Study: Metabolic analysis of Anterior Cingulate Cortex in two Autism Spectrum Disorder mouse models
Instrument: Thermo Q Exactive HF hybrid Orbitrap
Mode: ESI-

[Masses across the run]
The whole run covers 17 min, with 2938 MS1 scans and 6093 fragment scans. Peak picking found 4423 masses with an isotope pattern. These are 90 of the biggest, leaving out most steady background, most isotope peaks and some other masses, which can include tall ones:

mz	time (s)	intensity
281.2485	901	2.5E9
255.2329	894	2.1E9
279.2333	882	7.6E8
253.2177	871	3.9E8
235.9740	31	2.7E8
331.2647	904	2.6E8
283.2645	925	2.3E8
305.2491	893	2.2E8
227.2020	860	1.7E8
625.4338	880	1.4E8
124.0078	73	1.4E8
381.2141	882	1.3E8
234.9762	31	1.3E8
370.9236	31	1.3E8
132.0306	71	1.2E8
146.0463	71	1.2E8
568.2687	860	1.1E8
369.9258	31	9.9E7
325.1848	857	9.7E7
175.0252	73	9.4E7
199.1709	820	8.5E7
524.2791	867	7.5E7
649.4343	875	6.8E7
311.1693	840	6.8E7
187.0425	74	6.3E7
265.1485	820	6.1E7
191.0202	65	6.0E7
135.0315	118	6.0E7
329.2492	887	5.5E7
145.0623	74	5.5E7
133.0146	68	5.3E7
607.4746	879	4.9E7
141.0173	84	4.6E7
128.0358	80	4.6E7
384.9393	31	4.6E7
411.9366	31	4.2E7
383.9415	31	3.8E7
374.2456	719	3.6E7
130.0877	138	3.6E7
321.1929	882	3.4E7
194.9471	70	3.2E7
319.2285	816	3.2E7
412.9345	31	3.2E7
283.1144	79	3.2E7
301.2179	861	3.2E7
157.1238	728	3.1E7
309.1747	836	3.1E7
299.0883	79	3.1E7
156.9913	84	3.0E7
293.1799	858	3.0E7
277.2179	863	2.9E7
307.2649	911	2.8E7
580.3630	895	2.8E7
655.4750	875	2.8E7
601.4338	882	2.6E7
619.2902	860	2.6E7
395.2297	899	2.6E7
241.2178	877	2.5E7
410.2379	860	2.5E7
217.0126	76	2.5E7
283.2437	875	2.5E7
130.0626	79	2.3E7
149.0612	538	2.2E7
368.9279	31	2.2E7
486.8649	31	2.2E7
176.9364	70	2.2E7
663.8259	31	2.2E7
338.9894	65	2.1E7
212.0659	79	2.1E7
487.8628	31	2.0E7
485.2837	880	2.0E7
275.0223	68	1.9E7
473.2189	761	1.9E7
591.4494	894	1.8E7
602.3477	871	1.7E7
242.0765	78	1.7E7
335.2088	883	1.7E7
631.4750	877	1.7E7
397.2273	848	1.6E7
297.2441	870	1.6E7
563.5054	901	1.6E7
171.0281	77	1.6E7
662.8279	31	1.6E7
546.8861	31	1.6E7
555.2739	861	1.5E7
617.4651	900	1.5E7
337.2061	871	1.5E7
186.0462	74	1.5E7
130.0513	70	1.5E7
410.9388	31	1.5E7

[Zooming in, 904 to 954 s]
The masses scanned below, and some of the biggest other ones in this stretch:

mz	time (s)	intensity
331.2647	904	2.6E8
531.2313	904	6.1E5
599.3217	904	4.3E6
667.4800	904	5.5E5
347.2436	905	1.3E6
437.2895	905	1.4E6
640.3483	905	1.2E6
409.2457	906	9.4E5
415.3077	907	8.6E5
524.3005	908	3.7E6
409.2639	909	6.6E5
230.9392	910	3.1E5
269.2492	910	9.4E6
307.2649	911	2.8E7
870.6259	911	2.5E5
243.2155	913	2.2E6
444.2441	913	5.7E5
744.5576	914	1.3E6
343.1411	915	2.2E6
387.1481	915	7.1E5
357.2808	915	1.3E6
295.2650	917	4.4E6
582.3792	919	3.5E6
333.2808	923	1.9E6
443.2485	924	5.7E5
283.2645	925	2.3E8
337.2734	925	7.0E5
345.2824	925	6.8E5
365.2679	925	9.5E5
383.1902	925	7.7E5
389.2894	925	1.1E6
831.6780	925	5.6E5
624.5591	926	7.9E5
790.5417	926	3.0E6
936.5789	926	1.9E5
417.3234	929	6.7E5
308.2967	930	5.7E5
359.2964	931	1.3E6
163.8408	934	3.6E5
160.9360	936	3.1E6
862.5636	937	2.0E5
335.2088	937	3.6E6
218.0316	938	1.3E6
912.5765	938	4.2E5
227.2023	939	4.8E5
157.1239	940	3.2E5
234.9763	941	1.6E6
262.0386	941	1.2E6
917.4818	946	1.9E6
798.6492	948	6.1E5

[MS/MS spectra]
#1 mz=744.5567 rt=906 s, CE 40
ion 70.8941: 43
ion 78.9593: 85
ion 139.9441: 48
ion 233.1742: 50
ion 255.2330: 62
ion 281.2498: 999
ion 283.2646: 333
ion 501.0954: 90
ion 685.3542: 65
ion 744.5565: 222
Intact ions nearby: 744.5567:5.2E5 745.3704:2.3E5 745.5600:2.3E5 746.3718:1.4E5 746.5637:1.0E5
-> Peaks explained: 283.2646 C18H35O2-, 281.2498 C18H33O2-, 78.9593 O3P-. Ion formula C41H79NO8P-; adduct and structure open. Estimated probability 0.99.

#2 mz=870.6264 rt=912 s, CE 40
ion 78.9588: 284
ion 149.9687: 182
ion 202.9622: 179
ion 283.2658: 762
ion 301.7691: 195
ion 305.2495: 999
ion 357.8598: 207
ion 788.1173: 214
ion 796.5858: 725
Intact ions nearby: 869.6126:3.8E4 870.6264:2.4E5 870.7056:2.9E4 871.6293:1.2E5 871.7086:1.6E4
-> Fragments are those of a phosphatidylcholine. Mass fits PC 18:0_20:3, C46H86NO8P, as [M+CH3COO]-.

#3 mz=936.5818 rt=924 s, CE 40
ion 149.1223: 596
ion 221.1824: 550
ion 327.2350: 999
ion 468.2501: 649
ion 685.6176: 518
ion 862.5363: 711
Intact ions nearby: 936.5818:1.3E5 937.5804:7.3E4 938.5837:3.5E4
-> Lipid: PC 22:6_22:6 (C52H80NO8P, [M+CH3COO]-).

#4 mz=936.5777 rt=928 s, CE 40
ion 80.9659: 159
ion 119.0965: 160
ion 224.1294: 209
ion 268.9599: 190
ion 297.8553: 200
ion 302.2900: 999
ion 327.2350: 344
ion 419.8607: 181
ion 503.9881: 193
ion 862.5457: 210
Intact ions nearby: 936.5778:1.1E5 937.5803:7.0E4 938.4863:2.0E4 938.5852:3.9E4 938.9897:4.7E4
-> [M+CH3COO]- of PC 22:6_22:6, C52H80NO8P (rule-based lipid annotation).

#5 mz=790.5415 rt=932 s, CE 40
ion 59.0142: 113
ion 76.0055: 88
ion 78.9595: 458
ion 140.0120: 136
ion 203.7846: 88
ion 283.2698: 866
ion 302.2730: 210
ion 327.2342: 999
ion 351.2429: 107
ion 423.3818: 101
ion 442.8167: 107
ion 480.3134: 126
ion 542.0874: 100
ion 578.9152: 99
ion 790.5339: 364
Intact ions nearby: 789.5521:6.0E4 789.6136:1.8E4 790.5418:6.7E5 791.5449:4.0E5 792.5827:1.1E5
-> Assigned ions: 480.3134 C30H42NO4-, 327.2342 C22H31O2-, 140.0120 C2H7NO4P-, 78.9595 O3P-. Ion C45H77NO8P-, likely [M-H]- of C45H78NO8P; structure open. Estimated probability 0.96.

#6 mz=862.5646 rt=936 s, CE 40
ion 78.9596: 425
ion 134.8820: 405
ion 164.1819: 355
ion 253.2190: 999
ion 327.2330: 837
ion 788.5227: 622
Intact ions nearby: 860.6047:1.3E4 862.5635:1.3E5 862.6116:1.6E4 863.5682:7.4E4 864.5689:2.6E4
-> Fragments: 327.2330 C22H31O2-, 78.9596 O3P-. Level 3: PC 16:1_22:6 | C46H78NO8P | [M+CH3COO]-.

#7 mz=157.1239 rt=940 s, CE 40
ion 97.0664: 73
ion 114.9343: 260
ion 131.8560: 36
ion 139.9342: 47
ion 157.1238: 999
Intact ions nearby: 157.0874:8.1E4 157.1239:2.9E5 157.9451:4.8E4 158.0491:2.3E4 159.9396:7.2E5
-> Ion C9H17O2-, likely [M-H]- of C9H18O2; structure open.

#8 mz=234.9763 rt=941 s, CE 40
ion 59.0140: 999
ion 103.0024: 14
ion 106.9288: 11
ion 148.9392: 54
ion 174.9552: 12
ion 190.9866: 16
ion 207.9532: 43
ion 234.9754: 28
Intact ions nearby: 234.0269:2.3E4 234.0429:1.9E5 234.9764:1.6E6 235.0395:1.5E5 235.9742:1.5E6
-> Formula candidates: C6H4ClN2O6-, score 0.13. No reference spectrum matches.

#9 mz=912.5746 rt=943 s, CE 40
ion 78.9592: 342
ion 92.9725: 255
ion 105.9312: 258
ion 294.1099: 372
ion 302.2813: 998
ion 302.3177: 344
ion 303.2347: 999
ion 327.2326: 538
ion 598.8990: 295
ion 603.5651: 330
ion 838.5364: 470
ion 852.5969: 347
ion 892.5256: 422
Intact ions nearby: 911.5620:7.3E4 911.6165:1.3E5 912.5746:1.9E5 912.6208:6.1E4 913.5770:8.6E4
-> Fragments: 303.2347 C20H31O2-, 78.9592 O3P-. Fragments are those of a phosphatidylcholine. Mass fits PC 20:4_22:6, C50H80NO8P, as [M+CH3COO]-.

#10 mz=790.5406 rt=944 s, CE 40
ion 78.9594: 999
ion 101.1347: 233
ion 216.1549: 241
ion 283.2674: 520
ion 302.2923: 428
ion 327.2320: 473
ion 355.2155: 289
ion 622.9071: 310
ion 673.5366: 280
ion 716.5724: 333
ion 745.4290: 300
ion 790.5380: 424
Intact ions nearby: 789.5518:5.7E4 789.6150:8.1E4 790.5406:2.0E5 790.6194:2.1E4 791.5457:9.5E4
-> Peaks explained: 327.2320 C15H36O5P-, 78.9594 O3P-. A weak lead: PE 40:6, C45H78NO8P, [M-H]-. Estimated probability 0.59.

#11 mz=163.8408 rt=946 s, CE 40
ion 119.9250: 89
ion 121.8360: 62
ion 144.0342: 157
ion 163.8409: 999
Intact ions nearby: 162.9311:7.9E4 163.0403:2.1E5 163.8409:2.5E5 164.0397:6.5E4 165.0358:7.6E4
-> Reads as inorganic or metal-containing ion. A better scan would help confirm this. Estimated probability 0.78.

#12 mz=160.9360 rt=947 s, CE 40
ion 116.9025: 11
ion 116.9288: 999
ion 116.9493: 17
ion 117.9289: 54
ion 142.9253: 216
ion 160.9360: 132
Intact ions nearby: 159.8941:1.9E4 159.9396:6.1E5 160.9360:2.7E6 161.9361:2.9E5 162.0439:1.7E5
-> Reads as inorganic or metal-containing ion. Estimated probability 0.80.

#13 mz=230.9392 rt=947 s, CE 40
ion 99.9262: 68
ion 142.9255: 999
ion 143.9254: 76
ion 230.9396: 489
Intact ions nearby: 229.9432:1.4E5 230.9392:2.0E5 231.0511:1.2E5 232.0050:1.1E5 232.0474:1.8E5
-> Reads as inorganic or metal-containing ion. Estimated probability 0.80.

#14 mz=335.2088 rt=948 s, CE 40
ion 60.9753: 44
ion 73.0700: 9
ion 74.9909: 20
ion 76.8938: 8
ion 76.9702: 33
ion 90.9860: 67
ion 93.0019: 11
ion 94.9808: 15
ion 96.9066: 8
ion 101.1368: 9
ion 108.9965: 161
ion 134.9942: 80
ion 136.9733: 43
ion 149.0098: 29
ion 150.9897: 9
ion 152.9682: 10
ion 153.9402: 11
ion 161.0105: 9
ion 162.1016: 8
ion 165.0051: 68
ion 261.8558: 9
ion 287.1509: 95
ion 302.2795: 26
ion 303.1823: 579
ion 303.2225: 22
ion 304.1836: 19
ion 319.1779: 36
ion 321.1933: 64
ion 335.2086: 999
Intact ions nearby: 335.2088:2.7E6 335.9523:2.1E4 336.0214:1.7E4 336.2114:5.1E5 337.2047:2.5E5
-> Precursor loses CH4O to 303.1823. Formula candidates: C16H31O7-, score 0.79. The first would be C16H32O7 as [M-H]-. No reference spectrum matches.

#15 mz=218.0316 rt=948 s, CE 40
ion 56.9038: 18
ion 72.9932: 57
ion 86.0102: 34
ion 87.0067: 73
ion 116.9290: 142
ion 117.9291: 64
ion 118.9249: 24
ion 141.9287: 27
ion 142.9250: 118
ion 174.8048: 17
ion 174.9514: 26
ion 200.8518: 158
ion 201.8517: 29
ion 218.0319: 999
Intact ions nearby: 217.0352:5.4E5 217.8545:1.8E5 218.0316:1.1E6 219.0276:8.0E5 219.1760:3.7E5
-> Reads as inorganic or metal-containing ion. Estimated probability 0.80.

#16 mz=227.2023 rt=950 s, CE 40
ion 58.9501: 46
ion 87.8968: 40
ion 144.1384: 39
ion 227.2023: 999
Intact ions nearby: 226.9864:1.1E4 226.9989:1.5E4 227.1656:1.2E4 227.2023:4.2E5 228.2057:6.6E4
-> Ion formula C14H27O2-; adduct and structure open.

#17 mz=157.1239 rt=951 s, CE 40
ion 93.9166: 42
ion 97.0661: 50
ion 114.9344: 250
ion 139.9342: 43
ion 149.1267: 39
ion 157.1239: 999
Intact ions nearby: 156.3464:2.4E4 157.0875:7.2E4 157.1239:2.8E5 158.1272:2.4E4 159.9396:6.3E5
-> Ion C9H17O2-, likely [M-H]- of C9H18O2; structure open.

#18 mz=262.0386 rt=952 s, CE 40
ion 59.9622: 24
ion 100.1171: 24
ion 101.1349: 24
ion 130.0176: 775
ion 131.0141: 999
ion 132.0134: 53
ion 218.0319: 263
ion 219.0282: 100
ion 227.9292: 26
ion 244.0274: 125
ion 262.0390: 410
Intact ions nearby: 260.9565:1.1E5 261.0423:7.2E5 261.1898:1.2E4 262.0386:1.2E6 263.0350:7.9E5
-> Reads as metal adduct ion. Estimated probability 0.60.

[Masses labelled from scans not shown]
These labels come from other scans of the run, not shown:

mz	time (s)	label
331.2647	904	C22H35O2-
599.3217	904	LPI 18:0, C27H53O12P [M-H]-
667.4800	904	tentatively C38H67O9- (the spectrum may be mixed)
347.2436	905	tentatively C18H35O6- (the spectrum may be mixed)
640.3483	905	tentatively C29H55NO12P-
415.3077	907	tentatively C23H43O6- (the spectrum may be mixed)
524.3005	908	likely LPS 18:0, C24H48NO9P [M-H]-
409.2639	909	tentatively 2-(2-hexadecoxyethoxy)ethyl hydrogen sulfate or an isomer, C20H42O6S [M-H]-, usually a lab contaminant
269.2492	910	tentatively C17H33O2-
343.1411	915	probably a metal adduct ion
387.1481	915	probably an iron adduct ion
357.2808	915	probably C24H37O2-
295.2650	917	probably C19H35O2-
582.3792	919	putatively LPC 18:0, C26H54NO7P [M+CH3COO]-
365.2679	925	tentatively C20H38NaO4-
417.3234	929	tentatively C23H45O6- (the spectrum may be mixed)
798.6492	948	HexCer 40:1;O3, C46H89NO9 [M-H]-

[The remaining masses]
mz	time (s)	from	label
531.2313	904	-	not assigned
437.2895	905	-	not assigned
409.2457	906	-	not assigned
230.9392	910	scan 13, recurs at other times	probably an inorganic or metal-containing ion (perhaps background, or a peak's tail)
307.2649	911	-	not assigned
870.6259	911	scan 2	PC 18:0_20:3, C46H86NO8P [M+CH3COO]-
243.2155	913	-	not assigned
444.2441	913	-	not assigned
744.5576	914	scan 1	C41H79NO8P-
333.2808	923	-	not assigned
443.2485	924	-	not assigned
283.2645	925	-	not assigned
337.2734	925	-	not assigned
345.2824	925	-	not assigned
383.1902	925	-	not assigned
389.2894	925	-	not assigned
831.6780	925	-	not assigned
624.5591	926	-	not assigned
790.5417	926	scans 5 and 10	tentatively PE 40:6, C45H78NO8P [M-H]-
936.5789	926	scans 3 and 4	PC 22:6_22:6, C52H80NO8P [M+CH3COO]-
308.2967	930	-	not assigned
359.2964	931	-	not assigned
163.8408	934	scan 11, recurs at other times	probably an inorganic or metal-containing ion (perhaps background, or a peak's tail)
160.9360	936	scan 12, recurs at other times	probably an inorganic or metal-containing ion (perhaps background, or a peak's tail)
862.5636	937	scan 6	PC 16:1_22:6, C46H78NO8P [M+CH3COO]-
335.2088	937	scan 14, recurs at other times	not assigned (perhaps background, or a peak's tail)
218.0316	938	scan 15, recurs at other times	probably an inorganic or metal-containing ion (perhaps background, or a peak's tail)
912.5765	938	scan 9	PC 20:4_22:6, C50H80NO8P [M+CH3COO]-
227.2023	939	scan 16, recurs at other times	probably C14H27O2- (perhaps background, or a peak's tail)
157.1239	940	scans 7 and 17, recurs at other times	probably C9H18O2 [M-H]- (perhaps background, or a peak's tail)
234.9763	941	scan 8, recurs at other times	not assigned (perhaps background, or a peak's tail)
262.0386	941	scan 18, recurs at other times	probably a metal adduct ion (perhaps background, or a peak's tail)
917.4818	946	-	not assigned